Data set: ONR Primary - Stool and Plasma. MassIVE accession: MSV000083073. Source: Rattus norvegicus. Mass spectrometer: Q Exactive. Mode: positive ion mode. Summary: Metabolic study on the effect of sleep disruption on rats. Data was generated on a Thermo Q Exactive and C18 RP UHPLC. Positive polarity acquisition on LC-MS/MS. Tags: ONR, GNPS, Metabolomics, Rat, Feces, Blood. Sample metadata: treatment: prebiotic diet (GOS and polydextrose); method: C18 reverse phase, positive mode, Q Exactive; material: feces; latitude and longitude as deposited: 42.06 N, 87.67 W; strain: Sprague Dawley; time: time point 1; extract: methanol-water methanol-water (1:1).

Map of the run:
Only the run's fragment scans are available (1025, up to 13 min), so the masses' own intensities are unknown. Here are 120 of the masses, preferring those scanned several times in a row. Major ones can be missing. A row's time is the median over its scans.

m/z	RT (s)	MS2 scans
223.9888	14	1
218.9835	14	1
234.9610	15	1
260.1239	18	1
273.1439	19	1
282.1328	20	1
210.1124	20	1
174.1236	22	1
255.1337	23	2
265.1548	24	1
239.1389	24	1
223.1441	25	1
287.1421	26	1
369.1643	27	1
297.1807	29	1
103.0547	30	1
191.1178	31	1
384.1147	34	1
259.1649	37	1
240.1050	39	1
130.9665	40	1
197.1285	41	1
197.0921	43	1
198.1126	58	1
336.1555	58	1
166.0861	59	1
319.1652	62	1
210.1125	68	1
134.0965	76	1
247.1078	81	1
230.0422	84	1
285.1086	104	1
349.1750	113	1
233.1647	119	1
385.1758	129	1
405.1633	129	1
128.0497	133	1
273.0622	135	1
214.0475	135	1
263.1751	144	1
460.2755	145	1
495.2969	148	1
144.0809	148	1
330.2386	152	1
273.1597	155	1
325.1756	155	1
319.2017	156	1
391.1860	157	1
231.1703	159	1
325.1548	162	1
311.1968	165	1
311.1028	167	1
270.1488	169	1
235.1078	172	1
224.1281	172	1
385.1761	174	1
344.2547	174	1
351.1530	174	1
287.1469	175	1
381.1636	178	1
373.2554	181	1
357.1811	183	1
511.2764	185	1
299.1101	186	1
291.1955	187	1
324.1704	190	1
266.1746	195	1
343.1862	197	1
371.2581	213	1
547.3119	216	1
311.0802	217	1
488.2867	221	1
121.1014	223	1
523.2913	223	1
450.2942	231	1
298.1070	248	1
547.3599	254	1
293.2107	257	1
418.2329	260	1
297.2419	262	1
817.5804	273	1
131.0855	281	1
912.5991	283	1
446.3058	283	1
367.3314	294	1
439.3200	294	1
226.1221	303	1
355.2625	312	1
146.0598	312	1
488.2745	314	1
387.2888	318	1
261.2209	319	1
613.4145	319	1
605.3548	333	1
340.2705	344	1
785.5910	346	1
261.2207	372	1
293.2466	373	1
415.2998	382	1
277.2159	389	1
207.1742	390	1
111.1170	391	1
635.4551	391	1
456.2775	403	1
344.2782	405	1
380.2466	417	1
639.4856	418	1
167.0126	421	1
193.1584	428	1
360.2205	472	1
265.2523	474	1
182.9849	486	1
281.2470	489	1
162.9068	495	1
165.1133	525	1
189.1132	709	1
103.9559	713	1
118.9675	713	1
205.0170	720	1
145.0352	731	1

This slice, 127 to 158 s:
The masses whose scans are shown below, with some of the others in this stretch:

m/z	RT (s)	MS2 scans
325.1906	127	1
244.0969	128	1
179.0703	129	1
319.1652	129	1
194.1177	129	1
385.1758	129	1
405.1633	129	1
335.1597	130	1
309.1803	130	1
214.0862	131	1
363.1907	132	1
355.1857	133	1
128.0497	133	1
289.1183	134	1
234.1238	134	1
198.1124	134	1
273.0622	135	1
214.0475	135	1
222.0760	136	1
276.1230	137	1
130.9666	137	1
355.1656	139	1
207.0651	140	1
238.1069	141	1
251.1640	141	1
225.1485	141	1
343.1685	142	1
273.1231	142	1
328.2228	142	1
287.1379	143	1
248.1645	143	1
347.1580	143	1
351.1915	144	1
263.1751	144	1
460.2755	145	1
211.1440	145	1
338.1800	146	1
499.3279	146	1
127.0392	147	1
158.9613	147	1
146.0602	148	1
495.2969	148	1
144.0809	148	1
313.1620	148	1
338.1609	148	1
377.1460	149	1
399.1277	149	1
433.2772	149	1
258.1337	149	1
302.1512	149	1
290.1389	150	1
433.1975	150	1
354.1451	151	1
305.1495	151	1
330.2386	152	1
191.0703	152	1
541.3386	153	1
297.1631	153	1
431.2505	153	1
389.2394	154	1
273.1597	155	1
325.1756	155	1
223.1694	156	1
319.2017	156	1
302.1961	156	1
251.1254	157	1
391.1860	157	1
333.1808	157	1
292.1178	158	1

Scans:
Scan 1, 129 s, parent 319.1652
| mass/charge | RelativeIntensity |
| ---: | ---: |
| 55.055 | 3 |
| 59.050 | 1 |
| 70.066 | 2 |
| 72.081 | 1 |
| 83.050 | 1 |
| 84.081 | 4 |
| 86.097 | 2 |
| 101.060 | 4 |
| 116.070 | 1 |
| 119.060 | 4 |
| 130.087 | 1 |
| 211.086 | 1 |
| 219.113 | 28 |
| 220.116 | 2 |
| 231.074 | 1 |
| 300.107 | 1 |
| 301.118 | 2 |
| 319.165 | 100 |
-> Tentative composition C17H23N2O4+.
Chance of each structure for C17H23N2O4 [M]+:
O=C(O)CCCCn1c[n+](CCCCC(=O)O)c2ccccc21 (in silico): 0.15
something else: 0.85
Peaks:
55.055 C4H7+
70.066 C4H8N+
83.050 C5H7O+
84.081 C5H10N+
86.097 C5H12N+
101.060 C5H9O2+
119.060 C7H7N2+
130.087 C6H12NO2+ loss of C11H11NO2
219.113 C12H15N2O2+ loss of C5H8O2
319.165 C17H23N2O4+ (precursor)

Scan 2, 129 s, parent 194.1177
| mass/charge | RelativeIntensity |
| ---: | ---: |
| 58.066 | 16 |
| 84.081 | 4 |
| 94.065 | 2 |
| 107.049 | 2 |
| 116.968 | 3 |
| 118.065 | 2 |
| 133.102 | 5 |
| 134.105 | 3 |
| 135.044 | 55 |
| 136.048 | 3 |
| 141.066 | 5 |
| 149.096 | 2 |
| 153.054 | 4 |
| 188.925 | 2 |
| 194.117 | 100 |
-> [M]+ of C11H16NO2; best candidate, uncertain: (4-carboxyphenyl)methyl-trimethylazanium, C[N+](C)(C)Cc1ccc(C(=O)O)cc1.
Chance of each structure for C11H16NO2 [M]+:
(4-carboxyphenyl)methyl-trimethylazanium, C[N+](C)(C)Cc1ccc(C(=O)O)cc1: 0.55
(3-carboxyphenyl)methyl-trimethylazanium, C[N+](C)(C)Cc1cccc(C(=O)O)c1: 0.06
something else: 0.39
Peaks:
58.066 C3H8N+ loss of C8H8O2
84.081 C5H10N+ loss of C6H6O2
133.102 C10H13+ loss of CH3NO2
135.044 C8H7O2+ loss of C3H9N
194.117 C11H16NO2+ (precursor)

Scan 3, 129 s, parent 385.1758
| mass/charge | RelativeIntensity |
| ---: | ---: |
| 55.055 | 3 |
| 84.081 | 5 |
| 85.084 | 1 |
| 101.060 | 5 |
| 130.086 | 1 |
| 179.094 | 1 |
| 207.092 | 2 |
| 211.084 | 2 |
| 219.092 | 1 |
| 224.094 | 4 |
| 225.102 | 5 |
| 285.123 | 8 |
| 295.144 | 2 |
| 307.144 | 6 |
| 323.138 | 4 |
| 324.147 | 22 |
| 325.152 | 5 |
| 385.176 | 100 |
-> Low-mass fragments fit 130.086 C6H12NO2+, 101.060 C5H9O2+, 84.081 C5H10N+. Tentative formulas, best first: C21H25N2O5+, score 0.39. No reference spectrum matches.

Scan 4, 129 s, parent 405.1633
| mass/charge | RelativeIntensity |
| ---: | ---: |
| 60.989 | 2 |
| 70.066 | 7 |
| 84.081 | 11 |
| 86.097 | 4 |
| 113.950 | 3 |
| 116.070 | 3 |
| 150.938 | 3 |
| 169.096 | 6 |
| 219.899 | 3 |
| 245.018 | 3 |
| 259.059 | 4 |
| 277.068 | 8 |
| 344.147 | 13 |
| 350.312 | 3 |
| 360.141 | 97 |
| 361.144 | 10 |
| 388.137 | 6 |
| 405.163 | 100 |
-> Low-mass fragments fit 84.081 C5H10N+, 70.066 C4H8N+. Tentative formulas, best first: C24H25N2O2S+, score 0.18; C18H26N2NaO7+, score 0.10. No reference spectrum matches.

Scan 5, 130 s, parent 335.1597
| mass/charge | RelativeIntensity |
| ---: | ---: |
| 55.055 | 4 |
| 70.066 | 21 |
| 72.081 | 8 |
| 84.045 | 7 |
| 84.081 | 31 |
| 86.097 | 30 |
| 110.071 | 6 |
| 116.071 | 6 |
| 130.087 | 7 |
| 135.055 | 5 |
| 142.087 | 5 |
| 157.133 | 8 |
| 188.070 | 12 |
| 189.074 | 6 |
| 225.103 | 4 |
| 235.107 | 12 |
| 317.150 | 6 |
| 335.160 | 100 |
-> Tentative composition C17H23N2O5+.
Peaks:
55.055 C4H7+
70.066 C4H8N+
72.081 C4H10N+
84.045 C4H6NO+
84.081 C5H10N+
86.097 C5H12N+
116.071 C5H10NO2+
130.087 C6H12NO2+
135.055 C7H7N2O+
142.087 C7H12NO2+ loss of C10H11NO3
157.133 C8H17N2O+ loss of C9H6O4
188.070 C11H10NO2+ loss of C6H13NO3
225.103 C14H13N2O+
317.150 C17H21N2O4+ loss of H2O
335.160 C17H23N2O5+ (precursor)

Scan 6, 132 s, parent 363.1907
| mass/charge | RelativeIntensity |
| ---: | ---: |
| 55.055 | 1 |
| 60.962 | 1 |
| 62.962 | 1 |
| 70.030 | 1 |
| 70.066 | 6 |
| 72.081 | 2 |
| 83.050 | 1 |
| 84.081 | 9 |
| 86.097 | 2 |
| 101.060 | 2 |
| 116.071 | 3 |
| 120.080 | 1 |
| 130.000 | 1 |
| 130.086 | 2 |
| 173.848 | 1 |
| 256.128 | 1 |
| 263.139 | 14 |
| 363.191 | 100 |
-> Tentative formulas, best first: C19H27N2O5+, score 0.55. The first would be C19H26N2O5 as [M+H]+. If C19H27N2O5+: fragments: 263.139 C14H19N2O3+, 130.086 C6H12NO2+, 120.080 C8H10N+, 116.071 C5H10NO2+, 101.060 C5H9O2+, 86.097 C5H12N+, 84.081 C5H10N+, 83.050 C5H7O+, 72.081 C4H10N+, 70.066 C4H8N+, 70.030 C3H4NO+, 55.055 C4H7+. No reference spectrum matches.

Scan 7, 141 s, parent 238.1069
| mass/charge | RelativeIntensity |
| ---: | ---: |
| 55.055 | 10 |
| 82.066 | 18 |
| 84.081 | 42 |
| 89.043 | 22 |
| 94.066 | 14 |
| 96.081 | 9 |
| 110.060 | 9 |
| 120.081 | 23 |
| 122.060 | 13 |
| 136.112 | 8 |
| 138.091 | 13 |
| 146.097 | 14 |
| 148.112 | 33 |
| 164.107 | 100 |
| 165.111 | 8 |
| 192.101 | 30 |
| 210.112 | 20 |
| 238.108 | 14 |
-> C12H16NO4+; most likely C12H15NO4 as [M+H]+. No structure assigned.
Peaks:
55.055 C4H7+ loss of C8H9NO4
82.066 C5H8N+ loss of C7H8O4
84.081 C5H10N+ loss of C7H6O4
94.066 C6H8N+ loss of C6H8O4
96.081 C6H10N+ loss of C6H6O4
110.060 C6H8NO+ loss of C6H8O3
120.081 C8H10N+ loss of C4H6O4
122.060 C7H8NO+ loss of C5H8O3
136.112 C9H14N+ loss of C3H2O4
138.091 C8H12NO+ loss of C4H4O3
146.097 C10H12N+ loss of C2H4O4
148.112 C10H14N+ loss of C2H2O4
164.107 C10H14NO+ loss of C2H2O3
210.112 C11H16NO3+ loss of CO
238.108 C12H16NO4+ (precursor)

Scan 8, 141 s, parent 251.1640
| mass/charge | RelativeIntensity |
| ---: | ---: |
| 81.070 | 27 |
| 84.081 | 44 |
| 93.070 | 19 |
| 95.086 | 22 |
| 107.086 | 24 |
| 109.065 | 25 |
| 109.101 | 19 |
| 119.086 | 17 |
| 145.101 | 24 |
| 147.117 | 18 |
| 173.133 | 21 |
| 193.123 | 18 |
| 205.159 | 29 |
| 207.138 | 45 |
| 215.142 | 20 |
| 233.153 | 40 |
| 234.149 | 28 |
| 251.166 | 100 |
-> Mass differences fit 2 H2O to 215.142, CH2O2 to 205.159. Low-mass fragments fit 173.133 C13H17+, 147.117 C11H15+, 145.101 C11H13+, 119.086 C9H11+, 109.101 C8H13+, 109.065 C7H9O+, 107.086 C8H11+, 95.086 C7H11+, 93.070 C7H9+, 84.081 C5H10N+, 81.070 C6H9+. No confident formula. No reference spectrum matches.

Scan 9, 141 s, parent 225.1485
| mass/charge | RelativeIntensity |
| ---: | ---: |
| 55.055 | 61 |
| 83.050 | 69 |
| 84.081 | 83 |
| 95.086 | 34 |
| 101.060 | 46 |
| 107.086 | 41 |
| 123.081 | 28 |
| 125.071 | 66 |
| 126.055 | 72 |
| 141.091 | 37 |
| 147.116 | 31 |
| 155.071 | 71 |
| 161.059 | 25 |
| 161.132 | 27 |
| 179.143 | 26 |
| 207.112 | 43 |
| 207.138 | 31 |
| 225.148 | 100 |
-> Mass differences fit H2O to 207.138, CH2O2 to 179.143, CH2O2 + H2O to 161.132. Low-mass fragments fit 161.132 C12H17+, 155.071 C8H11O3+, 141.091 C8H13O2+, 123.081 C8H11O+, 107.086 C8H11+, 101.060 C5H9O2+, 95.086 C7H11+, 83.050 C5H7O+, 55.055 C4H7+. No confident formula. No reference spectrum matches.

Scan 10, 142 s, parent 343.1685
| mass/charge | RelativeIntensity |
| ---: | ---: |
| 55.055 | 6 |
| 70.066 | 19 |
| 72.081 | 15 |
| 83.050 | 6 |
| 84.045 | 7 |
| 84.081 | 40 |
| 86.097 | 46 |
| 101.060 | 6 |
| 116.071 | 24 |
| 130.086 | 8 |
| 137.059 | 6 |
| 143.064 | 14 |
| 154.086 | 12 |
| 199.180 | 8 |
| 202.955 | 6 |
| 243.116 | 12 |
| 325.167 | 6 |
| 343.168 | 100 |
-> Tentative formulas, best first: C16H27N2O4S+, score 0.68. The first would be C16H26N2O4S as [M+H]+. If C16H27N2O4S+: fragment formulas: 243.116 C11H19N2O2S+, 199.180 C11H23N2O+, 154.086 C8H12NO2+, 143.064 C6H11N2S+, 137.059 C8H9O2+, 130.086 C6H12NO2+, 116.071 C5H10NO2+, 101.060 C5H9O2+, 86.097 C5H12N+, 84.081 C5H10N+, 84.045 C4H6NO+, 83.050 C5H7O+, 72.081 C4H10N+, 70.066 C4H8N+, 55.055 C4H7+. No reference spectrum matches.

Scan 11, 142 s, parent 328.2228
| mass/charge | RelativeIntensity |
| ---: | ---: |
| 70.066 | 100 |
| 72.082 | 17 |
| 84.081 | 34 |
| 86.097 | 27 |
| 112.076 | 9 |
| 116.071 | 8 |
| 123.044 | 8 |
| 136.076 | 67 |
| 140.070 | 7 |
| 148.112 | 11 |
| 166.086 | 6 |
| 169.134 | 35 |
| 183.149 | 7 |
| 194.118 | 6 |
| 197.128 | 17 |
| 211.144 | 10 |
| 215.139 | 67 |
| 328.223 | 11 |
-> Tentatively Ile-Pro-Val, CCC(C)C(N)C(=O)N1CCCC1C(=O)NC(C(=O)O)C(C)C or a related isomer (C16H29N3O4, [M+H]+).
Peaks:
70.066 C4H8N+
72.082 C4H10N+
84.081 C5H10N+
86.097 C5H12N+
112.076 C6H10NO+
116.071 C5H10NO2+
123.044 C7H7O2+
136.076 C8H10NO+ loss of C8H20N2O3
140.070 C7H10NO2+ loss of C9H20N2O2
148.112 C10H14N+ loss of C6H16N2O4
166.086 C9H12NO2+ loss of C7H18N2O2
169.134 C9H17N2O+ loss of C7H13NO3
183.149 C10H19N2O+ loss of C6H11NO3
194.118 C11H16NO2+ loss of C5H14N2O2
197.128 C10H17N2O2+ loss of C6H13NO2
211.144 C11H19N2O2+ loss of C5H11NO2
215.139 C10H19N2O3+ loss of C6H11NO
328.223 C16H30N3O4+ (precursor)

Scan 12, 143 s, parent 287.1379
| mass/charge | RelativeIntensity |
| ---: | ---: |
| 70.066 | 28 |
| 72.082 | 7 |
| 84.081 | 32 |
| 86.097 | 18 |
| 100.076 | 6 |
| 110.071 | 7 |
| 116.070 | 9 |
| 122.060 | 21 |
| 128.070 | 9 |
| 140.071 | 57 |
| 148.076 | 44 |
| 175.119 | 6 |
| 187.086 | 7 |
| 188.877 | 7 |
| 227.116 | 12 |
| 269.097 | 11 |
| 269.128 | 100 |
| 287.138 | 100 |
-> Tentative composition C16H19N2O3+. May be an in-source fragment.
Peaks:
70.066 C4H8N+
72.082 C4H10N+
84.081 C5H10N+
86.097 C5H12N+
100.076 C5H10NO+ loss of C11H9NO2
116.070 C5H10NO2+ loss of C11H9NO
122.060 C7H8NO+ loss of C9H11NO2
128.070 C6H10NO2+ loss of C10H9NO
140.071 C7H10NO2+ loss of C9H9NO
148.076 C9H10NO+ loss of C7H9NO2
187.086 C11H11N2O+ loss of C5H8O2
269.128 C16H17N2O2+ loss of H2O
287.138 C16H19N2O3+ (precursor)

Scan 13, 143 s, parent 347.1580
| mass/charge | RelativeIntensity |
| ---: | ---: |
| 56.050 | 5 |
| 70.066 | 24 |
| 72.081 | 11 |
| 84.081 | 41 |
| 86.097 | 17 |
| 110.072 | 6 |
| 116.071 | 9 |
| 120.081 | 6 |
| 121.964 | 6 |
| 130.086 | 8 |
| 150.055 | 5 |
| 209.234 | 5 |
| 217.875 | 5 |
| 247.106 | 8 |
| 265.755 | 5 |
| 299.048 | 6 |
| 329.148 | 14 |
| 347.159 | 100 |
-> Mass differences fit H2O to 329.148. Low-mass fragments fit 120.081 C8H10N+, 116.071 C5H10NO2+, 86.097 C5H12N+, 84.081 C5H10N+, 72.081 C4H10N+, 70.066 C4H8N+, 56.050 C3H6N+. No confident formula. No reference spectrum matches.

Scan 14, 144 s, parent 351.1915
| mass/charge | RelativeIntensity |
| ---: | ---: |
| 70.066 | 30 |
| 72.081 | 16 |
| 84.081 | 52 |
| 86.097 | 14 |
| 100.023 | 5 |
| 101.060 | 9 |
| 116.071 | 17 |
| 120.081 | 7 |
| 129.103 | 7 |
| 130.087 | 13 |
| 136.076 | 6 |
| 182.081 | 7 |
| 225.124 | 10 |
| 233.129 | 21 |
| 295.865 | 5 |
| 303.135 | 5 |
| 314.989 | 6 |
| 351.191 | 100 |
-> Tentative composition C18H27N2O5+.
Peaks:
70.066 C4H8N+
72.081 C4H10N+
84.081 C5H10N+
86.097 C5H12N+
101.060 C5H9O2+
116.071 C5H10NO2+
120.081 C8H10N+
129.103 C6H13N2O+
130.087 C6H12NO2+
136.076 C8H10NO+
182.081 C9H12NO3+ loss of C9H15NO2
225.124 C11H17N2O3+ loss of C7H10O2
233.129 C13H17N2O2+ loss of C5H10O3
303.135 C16H19N2O4+
351.191 C18H27N2O5+ (precursor)

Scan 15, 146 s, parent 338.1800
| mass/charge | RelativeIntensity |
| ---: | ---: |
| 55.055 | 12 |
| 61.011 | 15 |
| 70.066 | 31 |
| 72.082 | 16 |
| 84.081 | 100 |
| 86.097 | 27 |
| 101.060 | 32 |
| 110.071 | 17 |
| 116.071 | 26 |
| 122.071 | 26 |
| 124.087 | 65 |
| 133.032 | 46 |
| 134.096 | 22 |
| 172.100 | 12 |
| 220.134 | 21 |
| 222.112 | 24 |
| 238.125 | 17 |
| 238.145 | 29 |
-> Low-mass fragments fit 134.096 C9H12N+, 124.087 C6H10N3+, 122.071 C6H8N3+, 116.071 C5H10NO2+, 110.071 C5H8N3+, 101.060 C5H9O2+, 86.097 C5H12N+, 84.081 C5H10N+, 72.082 C4H10N+, 70.066 C4H8N+. No confident formula. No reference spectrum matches.

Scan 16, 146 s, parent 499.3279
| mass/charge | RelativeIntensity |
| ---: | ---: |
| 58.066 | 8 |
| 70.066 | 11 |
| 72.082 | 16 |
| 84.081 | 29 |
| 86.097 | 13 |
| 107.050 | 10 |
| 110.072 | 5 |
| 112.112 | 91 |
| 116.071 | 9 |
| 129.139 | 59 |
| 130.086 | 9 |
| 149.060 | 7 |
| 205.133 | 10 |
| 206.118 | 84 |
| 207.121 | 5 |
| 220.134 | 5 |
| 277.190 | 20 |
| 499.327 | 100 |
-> Tentatively O=C(CCc1ccccc1O)NCCCNCCCCNCCCNC(=O)CCc1ccccc1O or a related isomer (C28H42N4O4, [M+H]+). Class: Phenols.
Chance of each structure for C28H42N4O4 [M+H]+:
O=C(CCc1ccccc1O)NCCCNCCCCNCCCNC(=O)CCc1ccccc1O: 0.17
NCCCNCCCCN(CCCNC(=O)CCc1ccc(O)cc1)C(=O)CCc1ccc(O)cc1 (in silico): 0.07
O=C(CCc1ccc(O)cc1)NCCCNCCCCNCCCNC(=O)CCc1ccc(O)cc1: 0.04
something else: 0.72
Peaks:
58.066 C3H8N+
70.066 C4H8N+
72.082 C4H10N+
84.081 C5H10N+
86.097 C5H12N+
107.050 C7H7O+
110.072 C5H8N3+
112.112 C7H14N+
116.071 C5H10NO2+
129.139 C7H17N2+
130.086 C6H12NO2+
149.060 C9H9O2+
205.133 C12H17N2O+
206.118 C12H16NO2+
220.134 C13H18NO2+
499.327 C28H43N4O4+ (precursor)

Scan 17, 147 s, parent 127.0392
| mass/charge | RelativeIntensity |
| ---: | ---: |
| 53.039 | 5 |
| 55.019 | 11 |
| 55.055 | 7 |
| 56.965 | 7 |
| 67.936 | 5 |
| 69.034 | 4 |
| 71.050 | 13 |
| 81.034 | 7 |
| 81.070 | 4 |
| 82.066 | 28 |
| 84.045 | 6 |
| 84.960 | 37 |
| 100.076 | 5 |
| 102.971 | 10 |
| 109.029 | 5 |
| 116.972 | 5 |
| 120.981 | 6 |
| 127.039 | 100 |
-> Tentative composition C6H7O3+. A better scan would help confirm this.

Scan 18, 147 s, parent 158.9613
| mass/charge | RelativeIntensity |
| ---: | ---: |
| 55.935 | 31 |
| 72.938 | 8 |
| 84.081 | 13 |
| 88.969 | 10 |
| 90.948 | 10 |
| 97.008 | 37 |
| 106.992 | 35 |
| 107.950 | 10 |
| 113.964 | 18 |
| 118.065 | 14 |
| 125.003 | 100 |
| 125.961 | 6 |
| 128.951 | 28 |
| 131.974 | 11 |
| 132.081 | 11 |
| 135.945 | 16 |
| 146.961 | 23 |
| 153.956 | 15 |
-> Likely salt cluster ion.

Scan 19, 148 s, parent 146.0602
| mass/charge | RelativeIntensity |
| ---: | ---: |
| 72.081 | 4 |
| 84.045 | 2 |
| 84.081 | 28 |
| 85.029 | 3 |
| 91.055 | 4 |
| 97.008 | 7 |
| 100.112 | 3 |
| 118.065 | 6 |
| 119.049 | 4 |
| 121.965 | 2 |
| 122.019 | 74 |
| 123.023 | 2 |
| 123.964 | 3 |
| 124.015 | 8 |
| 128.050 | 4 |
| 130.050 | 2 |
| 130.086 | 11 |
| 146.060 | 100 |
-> The ion is C9H8NO+. A better scan would help confirm this. Much of the strong signal is not assigned to this ion.

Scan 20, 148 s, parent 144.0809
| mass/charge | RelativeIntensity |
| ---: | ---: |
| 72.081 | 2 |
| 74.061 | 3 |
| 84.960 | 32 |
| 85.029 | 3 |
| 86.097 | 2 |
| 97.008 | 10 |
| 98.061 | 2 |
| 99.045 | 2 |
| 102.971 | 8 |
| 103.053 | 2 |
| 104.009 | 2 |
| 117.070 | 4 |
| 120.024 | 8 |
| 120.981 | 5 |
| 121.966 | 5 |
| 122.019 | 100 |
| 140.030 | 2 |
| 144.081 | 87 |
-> Tentative composition C10H10N+. This spectrum alone may not be enough to confirm it. Much of the strong signal is not assigned to this ion.

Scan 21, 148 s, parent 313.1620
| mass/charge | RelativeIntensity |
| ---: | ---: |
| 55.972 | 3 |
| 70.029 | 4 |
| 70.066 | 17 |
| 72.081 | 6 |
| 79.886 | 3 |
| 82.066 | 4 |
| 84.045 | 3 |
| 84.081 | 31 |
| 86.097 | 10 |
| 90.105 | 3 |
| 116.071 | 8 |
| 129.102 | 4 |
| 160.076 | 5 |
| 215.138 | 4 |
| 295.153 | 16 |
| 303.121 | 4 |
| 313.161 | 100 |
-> Mass differences fit H2O to 295.153. Tentative formulas, best first: C12H21N6O4+, score 0.69. The first would be C12H20N6O4 as [M+H]+. If C12H21N6O4+: peaks explained: 295.153 C12H19N6O3+, 129.102 C6H13N2O+, 116.071 C5H10NO2+, 86.097 C5H12N+, 84.081 C5H10N+, 84.045 C4H6NO+, 82.066 C5H8N+, 72.081 C4H10N+, 70.066 C4H8N+, 70.029 C3H4NO+. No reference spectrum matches.

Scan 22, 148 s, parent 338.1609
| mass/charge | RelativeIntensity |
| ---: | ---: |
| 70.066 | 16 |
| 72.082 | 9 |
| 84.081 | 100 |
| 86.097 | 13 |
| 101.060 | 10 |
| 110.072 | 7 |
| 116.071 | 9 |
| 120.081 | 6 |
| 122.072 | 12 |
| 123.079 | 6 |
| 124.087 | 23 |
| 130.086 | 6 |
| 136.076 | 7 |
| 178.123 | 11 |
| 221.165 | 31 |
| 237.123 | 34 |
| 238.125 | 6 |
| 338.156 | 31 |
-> Low-mass fragments fit 124.087 C6H10N3+, 122.072 C6H8N3+, 120.081 C8H10N+, 116.071 C5H10NO2+, 110.072 C5H8N3+, 101.060 C5H9O2+, 86.097 C5H12N+, 84.081 C5H10N+, 70.066 C4H8N+. No confident formula. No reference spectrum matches.

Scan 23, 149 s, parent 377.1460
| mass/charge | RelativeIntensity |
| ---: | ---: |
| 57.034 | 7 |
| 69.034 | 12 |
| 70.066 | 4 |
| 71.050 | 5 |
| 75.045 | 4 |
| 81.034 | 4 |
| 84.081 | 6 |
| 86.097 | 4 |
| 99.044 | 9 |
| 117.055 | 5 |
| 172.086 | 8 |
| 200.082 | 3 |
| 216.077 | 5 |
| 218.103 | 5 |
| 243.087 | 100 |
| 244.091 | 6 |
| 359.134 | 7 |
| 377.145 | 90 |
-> Riboflavin, C17H20N4O6, [M+H]+, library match (level 2). SMILES Cc1cc2nc3c(O)nc(=O)nc-3n(CC(O)C(O)C(O)CO)c2cc1C A positional isomer or stereoisomer could give the same spectrum.
Peaks:
57.034 C3H5O+
69.034 C4H5O+
71.050 C4H7O+
75.045 C3H7O2+
81.034 C5H5O+
99.044 C5H7O2+
117.055 C5H9O3+
172.086 C10H10N3+
200.082 C11H10N3O+ loss of C6H11NO5
216.077 C11H10N3O2+ loss of C6H11NO4
359.134 C17H19N4O5+ loss of H2O
377.145 C17H21N4O6+ (precursor)

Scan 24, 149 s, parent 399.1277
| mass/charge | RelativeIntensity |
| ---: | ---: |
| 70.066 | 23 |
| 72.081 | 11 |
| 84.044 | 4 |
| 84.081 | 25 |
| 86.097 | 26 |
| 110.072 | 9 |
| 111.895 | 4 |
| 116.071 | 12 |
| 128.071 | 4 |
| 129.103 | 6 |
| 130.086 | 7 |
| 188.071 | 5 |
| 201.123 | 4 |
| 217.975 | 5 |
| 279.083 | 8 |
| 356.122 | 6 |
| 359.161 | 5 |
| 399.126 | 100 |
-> Appears at about the same time as scan 23, and the two masses fit one molecule, C17H20N4O6, as [M+H]+ there and [M+Na]+ here. [M+Na]+ of C17H20N4O6, probably Riboflavin, Cc1cc2nc3c(=O)[nH]c(=O)nc-3n(CC(O)C(O)C(O)CO)c2cc1C.
Chance of each structure for C17H20N4O6 [M+Na]+:
Riboflavin, Cc1cc2nc3c(=O)[nH]c(=O)nc-3n(CC(O)C(O)C(O)CO)c2cc1C: 0.79
something else: 0.21
Peaks:
70.066 C4H8N+
72.081 C4H10N+
84.044 C4H6NO+
84.081 C5H10N+
86.097 C5H12N+
110.072 C5H8N3+
116.071 C5H10NO2+
128.071 C6H10NO2+
129.103 C6H13N2O+
130.086 C6H12NO2+
188.071 C11H10NO2+
201.123 C9H17N2O3+ loss of C8H3N2NaO3
279.083 C12H16NaO6+ loss of C5H4N4
356.122 C16H19N3NaO5+ loss of HNCO
399.126 C17H20N4NaO6+ (precursor)

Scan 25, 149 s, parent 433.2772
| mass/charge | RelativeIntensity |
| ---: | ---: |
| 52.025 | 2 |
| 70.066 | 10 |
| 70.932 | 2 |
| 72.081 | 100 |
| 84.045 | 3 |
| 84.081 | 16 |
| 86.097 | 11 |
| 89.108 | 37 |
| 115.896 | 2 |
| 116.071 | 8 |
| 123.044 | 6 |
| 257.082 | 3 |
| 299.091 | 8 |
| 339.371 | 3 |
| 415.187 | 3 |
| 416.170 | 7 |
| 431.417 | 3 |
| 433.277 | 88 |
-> Low-mass fragments fit 123.044 C7H7O2+, 116.071 C5H10NO2+, 89.108 C4H13N2+, 86.097 C5H12N+, 84.081 C5H10N+, 72.081 C4H10N+, 70.066 C4H8N+. No confident formula. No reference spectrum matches.

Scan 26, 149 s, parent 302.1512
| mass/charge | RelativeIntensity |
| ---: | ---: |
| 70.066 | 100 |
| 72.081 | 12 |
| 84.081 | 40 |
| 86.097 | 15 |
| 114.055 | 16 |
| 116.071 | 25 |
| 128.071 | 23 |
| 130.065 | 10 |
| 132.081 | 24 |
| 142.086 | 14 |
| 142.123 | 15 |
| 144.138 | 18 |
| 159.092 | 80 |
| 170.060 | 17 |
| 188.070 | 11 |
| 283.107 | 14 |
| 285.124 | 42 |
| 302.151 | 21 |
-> [M+H]+ of C16H19N3O3; probably trp-pro, NC(Cc1c[nH]c2ccccc12)C(=O)N1CCCC1C(=O)O or a near isomer.
Peaks:
70.066 C4H8N+
72.081 C4H10N+
84.081 C5H10N+
86.097 C5H12N+
114.055 C5H8NO2+ loss of C11H12N2O
116.071 C5H10NO2+ loss of C11H10N2O
128.071 C6H10NO2+ loss of C10H10N2O
130.065 C9H8N+ loss of C7H12N2O3
132.081 C9H10N+ loss of C7H10N2O3
142.086 C7H12NO2+ loss of C9H8N2O
142.123 C8H16NO+ loss of C8H4N2O2
159.092 C10H11N2+ loss of C6H9NO3
170.060 C11H8NO+ loss of C5H12N2O2
188.070 C11H10NO2+ loss of C5H10N2O
285.124 C16H17N2O3+ loss of NH3
302.151 C16H20N3O3+ (precursor)

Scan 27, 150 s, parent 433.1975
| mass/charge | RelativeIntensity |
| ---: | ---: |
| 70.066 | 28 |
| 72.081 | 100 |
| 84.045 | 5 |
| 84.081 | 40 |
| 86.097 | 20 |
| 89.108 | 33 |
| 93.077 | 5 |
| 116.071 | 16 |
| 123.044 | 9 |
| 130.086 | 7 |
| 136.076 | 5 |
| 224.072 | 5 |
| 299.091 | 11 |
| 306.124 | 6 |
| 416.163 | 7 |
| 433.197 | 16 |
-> Low-mass fragments fit 136.076 C8H10NO+, 130.086 C6H12NO2+, 123.044 C7H7O2+, 116.071 C5H10NO2+, 89.108 C4H13N2+, 86.097 C5H12N+, 84.081 C5H10N+, 72.081 C4H10N+, 70.066 C4H8N+. Tentative formulas, best first: C23H25N6O3+, score 0.12. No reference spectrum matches.

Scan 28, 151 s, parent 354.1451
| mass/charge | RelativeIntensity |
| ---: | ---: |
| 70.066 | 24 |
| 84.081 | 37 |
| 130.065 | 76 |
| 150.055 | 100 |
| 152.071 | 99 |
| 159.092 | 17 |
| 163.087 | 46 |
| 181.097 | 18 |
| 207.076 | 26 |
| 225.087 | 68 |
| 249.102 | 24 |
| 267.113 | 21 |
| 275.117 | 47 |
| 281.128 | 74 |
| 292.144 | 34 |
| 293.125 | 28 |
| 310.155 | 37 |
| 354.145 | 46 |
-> C19H20N3O4+; most likely C19H19N3O4 as [M+H]+. No structure assigned.
Chance of each structure for C19H19N3O4 [M+H]+:
Cc1ncc(CO)c(C2NC(C(=O)O)Cc3c2[nH]c2ccccc32)c1O: 0.46
Cc1ncc(CO)c(C=NC(Cc2c[nH]c3ccccc23)C(=O)O)c1O: 0.09
O=C(O)C1=CC(=CC=NC(Cc2c[nH]c3ccccc23)C(=O)O)CCN1: 0.03
something else: 0.42
Peaks:
70.066 C4H8N+
84.081 C5H10N+
130.065 C9H8N+
150.055 C8H8NO2+
152.071 C8H10NO2+
159.092 C10H11N2+ loss of C9H9NO4
163.087 C9H11N2O+ loss of C10H9NO3
181.097 C9H13N2O2+ loss of C10H7NO2
207.076 C10H11N2O3+ loss of C9H9NO
225.087 C10H13N2O4+ loss of C9H7N
249.102 C16H13N2O+ loss of C3H7NO3
267.113 C16H15N2O2+ loss of C3H5NO2
275.117 C18H15N2O+ loss of CH5NO3
310.155 C18H20N3O2+ loss of CO2
354.145 C19H20N3O4+ (precursor)

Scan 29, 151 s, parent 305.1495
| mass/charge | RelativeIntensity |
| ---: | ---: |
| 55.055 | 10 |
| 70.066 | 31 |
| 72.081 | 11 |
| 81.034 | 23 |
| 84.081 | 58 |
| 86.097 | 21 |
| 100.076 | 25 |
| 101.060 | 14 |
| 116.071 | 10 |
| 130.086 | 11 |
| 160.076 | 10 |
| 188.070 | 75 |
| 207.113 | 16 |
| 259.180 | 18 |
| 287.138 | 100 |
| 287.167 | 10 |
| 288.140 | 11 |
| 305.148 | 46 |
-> Tentative composition C16H21N2O4+. This ion alone may not settle the call.
Peaks:
55.055 C4H7+
70.066 C4H8N+
72.081 C4H10N+
81.034 C5H5O+
84.081 C5H10N+
86.097 C5H12N+
100.076 C5H10NO+
101.060 C5H9O2+
116.071 C5H10NO2+ loss of C11H11NO2
130.086 C6H12NO2+ loss of C10H9NO2
160.076 C10H10NO+ loss of C6H11NO3
188.070 C11H10NO2+ loss of C5H11NO2
207.113 C11H15N2O2+ loss of C5H6O2
305.148 C16H21N2O4+ (precursor)

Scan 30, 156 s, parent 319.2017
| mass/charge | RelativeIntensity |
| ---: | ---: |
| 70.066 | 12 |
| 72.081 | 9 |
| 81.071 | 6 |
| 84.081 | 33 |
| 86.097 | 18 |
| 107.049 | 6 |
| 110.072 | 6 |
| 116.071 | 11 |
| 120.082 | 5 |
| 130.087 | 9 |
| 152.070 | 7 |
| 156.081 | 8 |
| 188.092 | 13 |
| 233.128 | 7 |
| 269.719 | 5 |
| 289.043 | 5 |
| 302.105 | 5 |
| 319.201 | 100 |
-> Low-mass fragments fit 156.081 C11H10N+, 130.087 C6H12NO2+, 120.082 C8H10N+, 116.071 C5H10NO2+, 110.072 C5H8N3+, 107.049 C7H7O+, 86.097 C5H12N+, 84.081 C5H10N+, 81.071 C6H9+, 72.081 C4H10N+. No confident formula. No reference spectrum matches.

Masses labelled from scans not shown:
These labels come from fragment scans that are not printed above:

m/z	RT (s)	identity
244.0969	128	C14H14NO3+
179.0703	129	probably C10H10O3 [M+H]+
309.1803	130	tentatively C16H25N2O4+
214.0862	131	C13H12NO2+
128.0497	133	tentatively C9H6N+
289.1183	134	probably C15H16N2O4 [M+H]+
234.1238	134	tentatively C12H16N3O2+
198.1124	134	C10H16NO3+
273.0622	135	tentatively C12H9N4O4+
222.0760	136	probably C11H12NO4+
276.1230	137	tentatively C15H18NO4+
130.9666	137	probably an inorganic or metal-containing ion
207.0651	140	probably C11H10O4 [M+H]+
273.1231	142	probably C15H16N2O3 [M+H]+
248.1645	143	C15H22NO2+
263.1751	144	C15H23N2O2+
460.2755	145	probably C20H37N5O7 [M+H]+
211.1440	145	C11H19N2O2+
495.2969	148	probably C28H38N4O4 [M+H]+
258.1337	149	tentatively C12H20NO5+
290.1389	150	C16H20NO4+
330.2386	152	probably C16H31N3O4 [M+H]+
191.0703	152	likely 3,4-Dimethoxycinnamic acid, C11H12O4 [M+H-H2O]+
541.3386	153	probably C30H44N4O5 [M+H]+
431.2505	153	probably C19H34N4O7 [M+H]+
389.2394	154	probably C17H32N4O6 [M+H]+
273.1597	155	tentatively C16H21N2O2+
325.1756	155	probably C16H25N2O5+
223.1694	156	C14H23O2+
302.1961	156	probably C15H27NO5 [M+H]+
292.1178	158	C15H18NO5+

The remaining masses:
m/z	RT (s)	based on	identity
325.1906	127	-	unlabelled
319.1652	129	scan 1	tentatively C17H23N2O4+
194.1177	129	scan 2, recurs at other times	tentatively (4-carboxyphenyl)methyl-trimethylazanium, C11H16NO2 [M]+, usually a lab contaminant (perhaps background, or a peak's tail)
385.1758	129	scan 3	unlabelled
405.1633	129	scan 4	unlabelled
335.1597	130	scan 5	tentatively C17H23N2O5+
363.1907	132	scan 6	unlabelled
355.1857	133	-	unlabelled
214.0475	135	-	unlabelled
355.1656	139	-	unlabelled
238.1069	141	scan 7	probably C12H15NO4 [M+H]+
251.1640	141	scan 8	unlabelled
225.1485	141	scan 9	unlabelled
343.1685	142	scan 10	unlabelled
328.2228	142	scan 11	tentatively Ile-Pro-Val or an isomer, C16H29N3O4 [M+H]+
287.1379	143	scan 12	tentatively C16H19N2O3+
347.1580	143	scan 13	unlabelled
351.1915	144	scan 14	tentatively C18H27N2O5+
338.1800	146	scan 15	unlabelled
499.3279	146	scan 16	tentatively O=C(CCc1ccccc1O)NCCCNCCCCNCCCNC(=O)CCc1ccccc1O or an isomer, C28H42N4O4 [M+H]+
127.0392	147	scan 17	tentatively C6H7O3+
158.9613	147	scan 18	probably a salt cluster ion
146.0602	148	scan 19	probably C9H8NO+ (the spectrum may be mixed)
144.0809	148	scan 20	tentatively C10H10N+ (the spectrum may be mixed)
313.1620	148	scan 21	unlabelled
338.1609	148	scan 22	unlabelled
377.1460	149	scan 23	putatively Riboflavin, C17H20N4O6 [M+H]+
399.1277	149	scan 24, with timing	probably [M+Na]+ of the molecule that gives 377.1460 (putatively Riboflavin)
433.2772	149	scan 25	unlabelled
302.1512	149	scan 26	likely trp-pro or an isomer, C16H19N3O3 [M+H]+
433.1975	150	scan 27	unlabelled
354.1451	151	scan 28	probably C19H19N3O4 [M+H]+
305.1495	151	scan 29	tentatively C16H21N2O4+
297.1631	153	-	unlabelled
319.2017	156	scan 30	unlabelled
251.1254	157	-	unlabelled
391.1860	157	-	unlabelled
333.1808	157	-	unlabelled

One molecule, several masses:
- At 149 s, 2 masses probably come from one molecule, putatively Riboflavin (C17H20N4O6): 377.1460 [M+H]+ and 399.1277 [M+Na]+.